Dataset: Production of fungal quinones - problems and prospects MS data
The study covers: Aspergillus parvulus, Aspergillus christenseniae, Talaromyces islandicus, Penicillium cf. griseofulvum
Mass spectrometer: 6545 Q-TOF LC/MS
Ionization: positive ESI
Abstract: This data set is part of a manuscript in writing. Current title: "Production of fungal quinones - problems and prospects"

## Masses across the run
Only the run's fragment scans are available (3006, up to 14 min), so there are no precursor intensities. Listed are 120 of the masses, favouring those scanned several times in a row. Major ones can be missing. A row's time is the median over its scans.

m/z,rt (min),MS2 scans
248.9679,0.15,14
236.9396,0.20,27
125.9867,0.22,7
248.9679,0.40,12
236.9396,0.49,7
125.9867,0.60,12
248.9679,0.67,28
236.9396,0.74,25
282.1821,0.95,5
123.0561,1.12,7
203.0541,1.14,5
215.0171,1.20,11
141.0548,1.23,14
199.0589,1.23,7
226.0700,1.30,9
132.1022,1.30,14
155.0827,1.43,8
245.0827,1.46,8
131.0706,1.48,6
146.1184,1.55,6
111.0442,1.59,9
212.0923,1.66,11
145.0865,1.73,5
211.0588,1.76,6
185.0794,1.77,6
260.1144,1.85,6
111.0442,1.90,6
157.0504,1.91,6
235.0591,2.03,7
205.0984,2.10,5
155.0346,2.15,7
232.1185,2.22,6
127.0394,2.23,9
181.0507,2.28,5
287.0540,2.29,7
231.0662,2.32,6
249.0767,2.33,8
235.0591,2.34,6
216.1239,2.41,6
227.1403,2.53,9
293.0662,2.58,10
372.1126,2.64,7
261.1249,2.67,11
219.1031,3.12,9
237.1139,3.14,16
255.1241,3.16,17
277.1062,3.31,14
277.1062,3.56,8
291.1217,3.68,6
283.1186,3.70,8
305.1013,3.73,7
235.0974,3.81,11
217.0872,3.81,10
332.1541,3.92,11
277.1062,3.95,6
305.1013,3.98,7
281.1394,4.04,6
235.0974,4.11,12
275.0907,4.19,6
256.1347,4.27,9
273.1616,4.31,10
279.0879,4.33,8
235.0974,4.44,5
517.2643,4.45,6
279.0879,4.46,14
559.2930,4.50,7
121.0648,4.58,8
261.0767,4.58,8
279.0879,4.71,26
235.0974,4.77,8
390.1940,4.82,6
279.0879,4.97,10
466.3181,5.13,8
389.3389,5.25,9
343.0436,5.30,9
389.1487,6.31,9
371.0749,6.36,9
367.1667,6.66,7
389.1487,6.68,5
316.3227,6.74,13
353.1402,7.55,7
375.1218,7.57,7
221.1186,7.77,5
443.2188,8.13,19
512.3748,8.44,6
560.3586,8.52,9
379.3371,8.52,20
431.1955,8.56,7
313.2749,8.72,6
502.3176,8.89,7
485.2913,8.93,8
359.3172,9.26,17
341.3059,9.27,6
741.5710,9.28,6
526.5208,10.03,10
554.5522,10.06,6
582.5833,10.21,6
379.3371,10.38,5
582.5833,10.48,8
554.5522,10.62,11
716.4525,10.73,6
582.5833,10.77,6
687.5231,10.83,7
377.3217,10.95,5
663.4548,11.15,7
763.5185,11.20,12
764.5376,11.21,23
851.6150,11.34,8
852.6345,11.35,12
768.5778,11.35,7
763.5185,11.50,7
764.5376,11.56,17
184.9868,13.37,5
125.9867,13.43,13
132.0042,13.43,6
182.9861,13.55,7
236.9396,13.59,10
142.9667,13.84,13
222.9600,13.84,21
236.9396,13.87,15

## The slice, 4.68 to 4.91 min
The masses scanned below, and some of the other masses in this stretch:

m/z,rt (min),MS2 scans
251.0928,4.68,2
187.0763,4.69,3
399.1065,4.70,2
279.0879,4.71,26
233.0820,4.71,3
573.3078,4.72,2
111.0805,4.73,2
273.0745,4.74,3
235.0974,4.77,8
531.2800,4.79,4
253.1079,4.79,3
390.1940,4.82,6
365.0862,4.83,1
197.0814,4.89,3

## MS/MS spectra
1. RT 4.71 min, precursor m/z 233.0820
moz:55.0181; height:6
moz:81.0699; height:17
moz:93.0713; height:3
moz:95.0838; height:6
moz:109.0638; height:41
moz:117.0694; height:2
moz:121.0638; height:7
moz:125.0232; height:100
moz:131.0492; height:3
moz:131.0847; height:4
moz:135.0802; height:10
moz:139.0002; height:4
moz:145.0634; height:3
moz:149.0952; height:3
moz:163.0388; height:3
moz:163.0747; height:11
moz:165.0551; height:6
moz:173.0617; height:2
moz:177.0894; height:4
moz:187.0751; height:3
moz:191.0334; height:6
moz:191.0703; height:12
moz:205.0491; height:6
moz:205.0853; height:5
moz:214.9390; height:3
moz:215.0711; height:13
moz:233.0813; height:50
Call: Ion formula C13H13O4+; adduct and structure open.
Annotated peaks:
- 55.0181 C3H3O+
- 81.0699 C6H9+
- 109.0638 C7H9O+
- 121.0638 C8H9O+
- 125.0232 C6H5O3+
- 135.0802 C9H11O+
- 163.0747 C10H11O2+
- 191.0334 C10H7O4+
- 191.0703 C11H11O3+
- 205.0491 C11H9O4+
- 205.0853 C12H13O3+
- 233.0813 C13H13O4+ (precursor)

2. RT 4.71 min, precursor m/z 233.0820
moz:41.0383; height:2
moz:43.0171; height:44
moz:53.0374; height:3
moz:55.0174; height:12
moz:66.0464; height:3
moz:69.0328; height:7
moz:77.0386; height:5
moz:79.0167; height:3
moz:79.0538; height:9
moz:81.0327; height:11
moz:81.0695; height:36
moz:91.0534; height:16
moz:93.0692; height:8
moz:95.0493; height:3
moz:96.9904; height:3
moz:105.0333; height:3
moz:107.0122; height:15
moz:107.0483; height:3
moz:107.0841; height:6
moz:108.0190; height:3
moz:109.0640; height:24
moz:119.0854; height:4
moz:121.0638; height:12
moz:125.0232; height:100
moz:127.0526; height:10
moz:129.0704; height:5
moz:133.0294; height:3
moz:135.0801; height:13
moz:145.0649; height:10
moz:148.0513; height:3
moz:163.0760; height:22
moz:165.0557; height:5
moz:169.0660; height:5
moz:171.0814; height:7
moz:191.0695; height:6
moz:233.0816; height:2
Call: Likely formula C13H12O4 ([M+H]+, ion C13H13O4+).
Annotated peaks:
- 43.0171 C2H3O+
- 55.0174 C3H3O+
- 69.0328 C4H5O+
- 77.0386 C6H5+
- 79.0538 C6H7+
- 81.0327 C5H5O+
- 81.0695 C6H9+
- 91.0534 C7H7+
- 93.0692 C7H9+
- 109.0640 C7H9O+
- 121.0638 C8H9O+
- 125.0232 C6H5O3+
- 129.0704 C10H9+
- 135.0801 C9H11O+
- 145.0649 C10H9O+
- 191.0695 C11H11O3+
- 233.0816 C13H13O4+ (precursor)

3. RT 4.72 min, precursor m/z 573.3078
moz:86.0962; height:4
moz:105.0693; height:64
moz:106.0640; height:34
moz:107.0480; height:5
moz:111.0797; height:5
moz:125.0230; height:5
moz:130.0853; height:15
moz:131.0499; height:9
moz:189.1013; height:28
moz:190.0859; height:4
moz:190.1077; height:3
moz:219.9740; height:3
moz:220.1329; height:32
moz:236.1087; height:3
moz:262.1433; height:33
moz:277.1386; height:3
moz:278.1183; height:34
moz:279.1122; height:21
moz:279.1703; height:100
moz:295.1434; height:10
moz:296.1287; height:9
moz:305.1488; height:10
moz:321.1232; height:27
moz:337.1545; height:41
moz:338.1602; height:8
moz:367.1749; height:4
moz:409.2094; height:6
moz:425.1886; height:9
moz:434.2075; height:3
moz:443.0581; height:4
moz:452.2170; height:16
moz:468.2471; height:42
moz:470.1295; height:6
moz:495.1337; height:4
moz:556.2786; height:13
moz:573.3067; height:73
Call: Precursor loses NH3 to 556.2786. Small ions: 106.0640 C7H8N+, 105.0693 C8H9+. Formula candidates: C33H41N4O5+, score 0.23. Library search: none.

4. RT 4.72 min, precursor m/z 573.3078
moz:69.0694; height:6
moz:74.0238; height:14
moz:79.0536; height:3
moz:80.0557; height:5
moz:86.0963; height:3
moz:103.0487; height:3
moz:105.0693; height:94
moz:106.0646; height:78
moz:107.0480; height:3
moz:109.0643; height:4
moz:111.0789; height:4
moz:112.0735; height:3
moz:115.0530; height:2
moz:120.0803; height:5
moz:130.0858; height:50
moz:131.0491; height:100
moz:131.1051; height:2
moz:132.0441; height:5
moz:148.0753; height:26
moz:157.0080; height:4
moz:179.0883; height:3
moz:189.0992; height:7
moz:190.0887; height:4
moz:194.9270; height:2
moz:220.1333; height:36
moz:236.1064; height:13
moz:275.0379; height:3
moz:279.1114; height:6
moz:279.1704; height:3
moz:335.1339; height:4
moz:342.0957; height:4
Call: Small ions: 120.0803 C8H10N+, 106.0646 C7H8N+, 105.0693 C8H9+, 74.0238 C2H4NO2+, 69.0694 C5H9+. No formula scored well. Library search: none.

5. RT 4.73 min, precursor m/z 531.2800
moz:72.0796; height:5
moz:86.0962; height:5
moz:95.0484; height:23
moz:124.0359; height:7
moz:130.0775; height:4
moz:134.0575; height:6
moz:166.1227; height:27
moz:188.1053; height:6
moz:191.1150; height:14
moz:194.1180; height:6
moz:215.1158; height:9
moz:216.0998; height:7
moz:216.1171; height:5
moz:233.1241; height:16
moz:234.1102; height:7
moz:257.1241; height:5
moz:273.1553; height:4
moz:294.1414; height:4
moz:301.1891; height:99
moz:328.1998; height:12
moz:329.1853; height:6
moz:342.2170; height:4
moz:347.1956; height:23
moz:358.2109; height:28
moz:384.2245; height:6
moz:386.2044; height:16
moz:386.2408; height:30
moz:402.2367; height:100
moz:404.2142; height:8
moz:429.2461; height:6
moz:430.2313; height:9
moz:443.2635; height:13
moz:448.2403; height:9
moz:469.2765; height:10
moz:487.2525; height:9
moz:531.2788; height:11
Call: Likely formula C25H40N4O7 ([M+Na]+, ion C25H40N4NaO7+). Class: Carboxylic acids and derivatives.
Annotated peaks:
- 72.0796 C4H10N+
- 86.0962 C5H12N+
- 95.0484 C6H7O+
- 134.0575 C6H9NNaO+
- 166.1227 C10H16NO+
- 188.1053 C12H14NO+
- 191.1150 C9H16N2NaO+
- 194.1180 C11H16NO2+
- 469.2765 C24H38N4NaO4+
- 531.2788 C25H40N4NaO7+ (precursor)

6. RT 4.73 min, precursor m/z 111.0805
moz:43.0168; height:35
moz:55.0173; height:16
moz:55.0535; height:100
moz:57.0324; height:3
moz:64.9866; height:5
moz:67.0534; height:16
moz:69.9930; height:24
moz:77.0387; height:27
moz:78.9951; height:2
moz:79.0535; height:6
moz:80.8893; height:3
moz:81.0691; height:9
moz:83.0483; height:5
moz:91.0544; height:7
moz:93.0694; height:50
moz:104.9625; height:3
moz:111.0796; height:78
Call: Ion formula C7H11O+; adduct and structure open. Class: Organooxygen compounds.
Annotated peaks:
- 43.0168 C2H3O+
- 55.0173 C3H3O+
- 55.0535 C4H7+
- 67.0534 C5H7+
- 77.0387 C6H5+
- 79.0535 C6H7+
- 81.0691 C6H9+
- 83.0483 C5H7O+
- 93.0694 C7H9+
- 111.0796 C7H11O+ (precursor)

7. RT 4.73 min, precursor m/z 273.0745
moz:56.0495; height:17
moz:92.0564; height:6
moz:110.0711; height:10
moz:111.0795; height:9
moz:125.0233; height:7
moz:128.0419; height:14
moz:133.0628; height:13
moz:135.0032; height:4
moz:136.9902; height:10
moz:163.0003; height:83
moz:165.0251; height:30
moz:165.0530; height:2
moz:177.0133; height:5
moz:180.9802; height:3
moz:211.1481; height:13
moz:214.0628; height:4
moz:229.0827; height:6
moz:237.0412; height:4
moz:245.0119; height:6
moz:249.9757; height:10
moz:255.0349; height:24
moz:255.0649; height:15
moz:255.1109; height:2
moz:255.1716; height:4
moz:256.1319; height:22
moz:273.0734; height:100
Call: Ion formula C13H14NaO5+; adduct and structure open. This ion alone may not settle the call.

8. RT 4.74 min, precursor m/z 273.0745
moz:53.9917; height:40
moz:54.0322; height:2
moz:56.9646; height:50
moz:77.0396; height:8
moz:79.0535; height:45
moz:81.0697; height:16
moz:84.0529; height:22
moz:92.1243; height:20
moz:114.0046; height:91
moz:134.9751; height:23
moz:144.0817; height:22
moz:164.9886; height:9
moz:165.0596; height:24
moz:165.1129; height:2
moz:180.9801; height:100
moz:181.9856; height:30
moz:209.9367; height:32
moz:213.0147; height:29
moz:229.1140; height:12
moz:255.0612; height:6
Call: Tentative composition C13H14NaO5+. This ion alone may not settle the call. Much of the strong signal is not assigned to this ion.

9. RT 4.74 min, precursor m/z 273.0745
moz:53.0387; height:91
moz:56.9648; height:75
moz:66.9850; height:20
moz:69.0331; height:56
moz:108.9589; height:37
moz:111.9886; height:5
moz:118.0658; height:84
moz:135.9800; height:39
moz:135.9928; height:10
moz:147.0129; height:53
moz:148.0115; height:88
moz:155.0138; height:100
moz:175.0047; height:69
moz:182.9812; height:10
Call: Ion formula C13H14NaO5+; adduct and structure open. This ion alone may not settle the call.

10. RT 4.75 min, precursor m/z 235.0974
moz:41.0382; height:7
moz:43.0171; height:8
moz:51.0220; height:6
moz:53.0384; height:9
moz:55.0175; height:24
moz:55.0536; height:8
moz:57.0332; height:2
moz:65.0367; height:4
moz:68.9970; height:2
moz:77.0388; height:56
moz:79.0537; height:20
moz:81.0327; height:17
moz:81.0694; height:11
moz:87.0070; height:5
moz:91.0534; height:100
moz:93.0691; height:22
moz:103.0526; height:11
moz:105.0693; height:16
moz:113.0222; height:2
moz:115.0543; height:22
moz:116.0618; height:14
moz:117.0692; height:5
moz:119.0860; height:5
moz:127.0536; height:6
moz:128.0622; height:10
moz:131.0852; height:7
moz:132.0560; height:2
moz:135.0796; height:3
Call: Ion formula C13H15O4+; adduct and structure open.
Annotated peaks:
- 41.0382 C3H5+
- 43.0171 C2H3O+
- 51.0220 C4H3+
- 53.0384 C4H5+
- 55.0175 C3H3O+
- 55.0536 C4H7+
- 77.0388 C6H5+
- 79.0537 C6H7+
- 81.0327 C5H5O+
- 81.0694 C6H9+
- 87.0070 C3H3O3+
- 91.0534 C7H7+
- 93.0691 C7H9+
- 105.0693 C8H9+
- 115.0543 C9H7+
- 116.0618 C9H8+•
- 117.0692 C9H9+
- 119.0860 C9H11+
- 127.0536 C10H7+
- 131.0852 C10H11+

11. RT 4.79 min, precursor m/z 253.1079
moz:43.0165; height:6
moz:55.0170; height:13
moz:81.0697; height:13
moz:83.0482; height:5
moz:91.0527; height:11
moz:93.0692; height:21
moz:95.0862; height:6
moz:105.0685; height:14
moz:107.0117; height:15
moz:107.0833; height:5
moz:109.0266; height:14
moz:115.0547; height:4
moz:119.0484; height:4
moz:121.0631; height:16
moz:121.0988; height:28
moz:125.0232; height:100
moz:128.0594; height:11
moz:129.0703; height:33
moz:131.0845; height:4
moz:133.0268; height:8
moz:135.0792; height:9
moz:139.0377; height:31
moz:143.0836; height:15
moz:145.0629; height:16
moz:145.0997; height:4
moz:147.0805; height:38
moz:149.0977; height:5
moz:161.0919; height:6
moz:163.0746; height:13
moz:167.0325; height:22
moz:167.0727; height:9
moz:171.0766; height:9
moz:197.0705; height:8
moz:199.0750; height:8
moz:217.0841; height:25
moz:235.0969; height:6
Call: Likely formula C13H16O5 ([M+H]+, ion C13H17O5+).
Structure candidates for C13H16O5 [M+H]+, most likely first:
- Roussoellide, C=C1OC(=O)C2(C(C=CC)C=CC(O)C2O)C1O (6%)
- CC1=C(C(=O)O)C(=O)C(C)(C=CC=CCCO)O1 (4%)
- other (90%)
Annotated peaks:
- 55.0170 C3H3O+
- 81.0697 C6H9+
- 83.0482 C5H7O+
- 93.0692 C7H9+
- 95.0862 C7H11+
- 105.0685 C8H9+
- 115.0547 C9H7+
- 119.0484 C8H7O+
- 125.0232 C6H5O3+
- 129.0703 C10H9+
- 131.0845 C10H11+
- 133.0268 C8H5O2+
- 135.0792 C9H11O+
- 139.0377 C7H7O3+
- 145.0997 C11H13+
- 147.0805 C10H11O+
- 163.0746 C10H11O2+
- 167.0325 C8H7O4+
- 199.0750 C13H11O2+
- 217.0841 C13H13O3+
- 235.0969 C13H15O4+

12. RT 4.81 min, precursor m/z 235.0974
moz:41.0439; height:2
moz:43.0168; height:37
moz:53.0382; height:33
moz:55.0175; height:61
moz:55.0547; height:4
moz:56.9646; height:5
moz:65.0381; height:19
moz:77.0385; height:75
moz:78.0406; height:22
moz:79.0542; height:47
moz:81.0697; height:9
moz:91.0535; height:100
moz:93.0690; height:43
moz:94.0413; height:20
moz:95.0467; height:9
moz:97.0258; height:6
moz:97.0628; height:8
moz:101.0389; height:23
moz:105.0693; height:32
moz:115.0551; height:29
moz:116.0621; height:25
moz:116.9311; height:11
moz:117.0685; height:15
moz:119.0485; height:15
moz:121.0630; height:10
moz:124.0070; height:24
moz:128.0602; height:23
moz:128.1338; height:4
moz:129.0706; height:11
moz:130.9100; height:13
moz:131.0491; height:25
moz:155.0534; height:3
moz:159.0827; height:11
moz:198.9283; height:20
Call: Appears at about the same time as scan 11, and the two masses fit one molecule, C13H16O5, as [M+H]+ there and [M+H-H2O]+ here. The ion is then C13H15O4+.
Structure candidates for C13H14O4 [M+H]+, most likely first:
- O=C(CO)C1=COC=C(CC2=CC=CCC2)O1 (10%)
- other (90%)
Annotated peaks:
- 43.0168 C2H3O+
- 53.0382 C4H5+
- 55.0175 C3H3O+
- 55.0547 C4H7+
- 65.0381 C5H5+
- 77.0385 C6H5+
- 79.0542 C6H7+
- 81.0697 C6H9+
- 91.0535 C7H7+
- 93.0690 C7H9+
- 94.0413 C6H6O+•
- 101.0389 C8H5+
- 105.0693 C8H9+
- 116.0621 C9H8+•
- 117.0685 C9H9+
- 119.0485 C8H7O+
- 131.0491 C9H7O+

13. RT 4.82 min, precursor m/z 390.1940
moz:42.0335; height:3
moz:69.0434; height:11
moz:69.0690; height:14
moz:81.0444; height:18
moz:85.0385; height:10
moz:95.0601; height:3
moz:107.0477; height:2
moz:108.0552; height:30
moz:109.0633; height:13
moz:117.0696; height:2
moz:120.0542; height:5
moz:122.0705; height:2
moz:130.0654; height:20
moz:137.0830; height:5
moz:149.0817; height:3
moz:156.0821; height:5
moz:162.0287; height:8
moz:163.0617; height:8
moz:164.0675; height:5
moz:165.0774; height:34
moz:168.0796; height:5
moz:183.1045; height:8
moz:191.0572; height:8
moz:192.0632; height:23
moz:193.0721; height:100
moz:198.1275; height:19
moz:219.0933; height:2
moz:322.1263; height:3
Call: Putatively Roquefortine C (C22H23N5O2, [M+H]+): C=CC(C)(C)C12CC3C(=O)NC(=Cc4cnc[nH]4)C(=O)N3C1Nc1ccccc12. Compound class: Indoles and derivatives.
Annotated peaks:
- 69.0434 C3H5N2+
- 69.0690 C5H9+ (piece *C(C)(C)C=C)
- 81.0444 C4H5N2+
- 85.0385 C3H5N2O+
- 108.0552 C5H6N3+
- 120.0542 C6H6N3+
- 122.0705 C6H8N3+
- 130.0654 C9H8N+
- 149.0817 C7H9N4+
- 162.0287 C7H4N3O2+
- 163.0617 C7H7N4O+
- 165.0774 C7H9N4O+
- 192.0632 C8H8N4O2+•
- 193.0721 C8H9N4O2+
- 198.1275 C14H16N+

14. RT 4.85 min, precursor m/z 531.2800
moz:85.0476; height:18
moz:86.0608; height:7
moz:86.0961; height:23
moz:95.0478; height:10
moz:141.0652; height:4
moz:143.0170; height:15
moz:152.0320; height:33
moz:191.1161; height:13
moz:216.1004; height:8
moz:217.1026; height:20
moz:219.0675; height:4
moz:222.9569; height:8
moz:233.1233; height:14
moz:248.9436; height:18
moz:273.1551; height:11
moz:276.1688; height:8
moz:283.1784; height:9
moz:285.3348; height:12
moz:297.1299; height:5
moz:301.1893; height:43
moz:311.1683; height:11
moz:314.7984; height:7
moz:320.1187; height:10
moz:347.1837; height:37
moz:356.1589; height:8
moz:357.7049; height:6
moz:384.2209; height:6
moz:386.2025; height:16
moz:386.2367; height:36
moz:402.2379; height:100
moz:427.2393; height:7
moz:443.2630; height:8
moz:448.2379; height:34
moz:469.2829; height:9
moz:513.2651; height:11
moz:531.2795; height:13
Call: Likely formula C25H40N4O7 ([M+Na]+, ion C25H40N4NaO7+). Class: Carboxylic acids and derivatives. A better scan would help confirm this.
Annotated peaks:
- 86.0961 C5H12N+
- 141.0652 C6H9N2O2+
- 152.0320 C5H7NNaO3+
- 191.1161 C11H15N2O+
- 216.1004 C13H14NO2+
- 233.1233 C8H17N4O4+
- 320.1187 C13H19N3NaO5+
- 386.2025 C19H29N3NaO4+
- 402.2379 C22H32N3O4+
- 427.2393 C19H36N2NaO7+
- 448.2379 C21H35N3NaO6+
- 513.2651 C25H38N4NaO6+
- 531.2795 C25H40N4NaO7+ (precursor)

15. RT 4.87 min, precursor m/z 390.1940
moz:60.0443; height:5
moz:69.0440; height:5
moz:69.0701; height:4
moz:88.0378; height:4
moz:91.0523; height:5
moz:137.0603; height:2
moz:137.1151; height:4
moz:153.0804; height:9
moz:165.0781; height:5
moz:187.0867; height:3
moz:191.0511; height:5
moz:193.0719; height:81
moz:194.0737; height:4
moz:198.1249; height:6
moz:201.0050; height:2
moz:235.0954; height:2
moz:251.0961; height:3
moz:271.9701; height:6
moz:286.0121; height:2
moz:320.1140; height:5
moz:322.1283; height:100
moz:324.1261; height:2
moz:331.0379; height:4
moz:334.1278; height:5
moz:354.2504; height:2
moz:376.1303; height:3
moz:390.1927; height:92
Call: Formula C22H23N5O2, ion [M+H]+. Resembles Roquefortine C (C=CC(C)(C)C12CC3C(=O)NC(=Cc4cnc[nH]4)C(=O)N3C1Nc1ccccc12) but not peak for peak; possibly an isomer. Compound class: Organoheterocyclic compounds / Indoles and derivatives.
Annotated peaks:
- 193.0719 C8H9N4O2+
- 320.1140 C17H14N5O2+
- 322.1283 C17H16N5O2+
- 334.1278 C18H16N5O2+
- 390.1927 C22H24N5O2+ (precursor)

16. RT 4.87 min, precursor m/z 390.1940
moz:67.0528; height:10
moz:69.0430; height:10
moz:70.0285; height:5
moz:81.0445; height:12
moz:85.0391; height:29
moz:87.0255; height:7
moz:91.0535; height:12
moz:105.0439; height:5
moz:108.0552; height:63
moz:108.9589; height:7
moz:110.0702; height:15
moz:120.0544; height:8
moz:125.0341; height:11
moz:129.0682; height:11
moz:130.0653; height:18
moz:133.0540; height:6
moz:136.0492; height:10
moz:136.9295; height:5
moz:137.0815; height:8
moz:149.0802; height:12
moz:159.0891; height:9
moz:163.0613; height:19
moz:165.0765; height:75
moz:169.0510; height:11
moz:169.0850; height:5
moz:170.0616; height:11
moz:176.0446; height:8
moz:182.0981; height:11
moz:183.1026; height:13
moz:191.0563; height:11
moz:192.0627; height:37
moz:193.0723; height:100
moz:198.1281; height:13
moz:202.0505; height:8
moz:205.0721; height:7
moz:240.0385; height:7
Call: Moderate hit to Roquefortine C, C=CC(C)(C)C12CC3C(=O)NC(=Cc4cnc[nH]4)C(=O)N3C1Nc1ccccc12; C22H23N5O2 as [M+H]+. The formula is firmer than the structure. Alternative with the same formula: C=CC(C)(C)C12Cc3c(O)nc(Cc4c[nH]cn4)c(=O)n3C1Nc1ccccc12. (Organoheterocyclic compounds / Indoles and derivatives).
Annotated peaks:
- 81.0445 C4H5N2+
- 85.0391 C3H5N2O+
- 108.0552 C5H6N3+
- 110.0702 C5H8N3+
- 120.0544 C6H6N3+
- 125.0341 C5H5N2O2+
- 130.0653 C9H8N+
- 136.0492 C6H6N3O+
- 137.0815 C6H9N4+
- 163.0613 C7H7N4O+
- 165.0765 C7H9N4O+
- 176.0446 C8H6N3O2+
- 183.1026 C13H13N+•
- 191.0563 C8H7N4O2+
- 192.0627 C8H8N4O2+•
- 193.0723 C8H9N4O2+
- 198.1281 C14H16N+
- 205.0721 C9H9N4O2+

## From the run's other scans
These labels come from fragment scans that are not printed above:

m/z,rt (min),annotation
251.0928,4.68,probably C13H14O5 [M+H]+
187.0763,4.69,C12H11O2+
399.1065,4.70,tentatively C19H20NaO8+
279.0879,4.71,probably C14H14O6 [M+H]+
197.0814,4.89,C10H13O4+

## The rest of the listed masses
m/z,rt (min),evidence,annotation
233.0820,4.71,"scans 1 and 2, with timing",probably [M+H-H2O]+ of the molecule that gives 251.0928 (C13H14O5)
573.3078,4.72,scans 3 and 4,unknown
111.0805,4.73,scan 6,C7H11O+
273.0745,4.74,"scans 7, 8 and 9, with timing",probably [M+Na]+ of the molecule that gives 251.0928 (C13H14O5)
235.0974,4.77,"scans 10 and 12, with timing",probably [M+H-H2O]+ of the molecule that gives 253.1079 (C13H16O5)
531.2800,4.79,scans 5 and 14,probably C25H40N4O7 [M+Na]+
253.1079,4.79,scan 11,probably C13H16O5 [M+H]+
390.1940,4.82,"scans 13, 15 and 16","putatively Roquefortine C, C22H23N5O2 [M+H]+"
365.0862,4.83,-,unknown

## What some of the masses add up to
- At 4.68 min, 3 masses probably come from one molecule, C13H14O5: 251.0928 [M+H]+, 273.0745 [M+Na]+ and 233.0820 [M+H-H2O]+.
- At 4.79 min, 2 masses probably come from one molecule, C13H16O5: 253.1079 [M+H]+ and 235.0974 [M+H-H2O]+.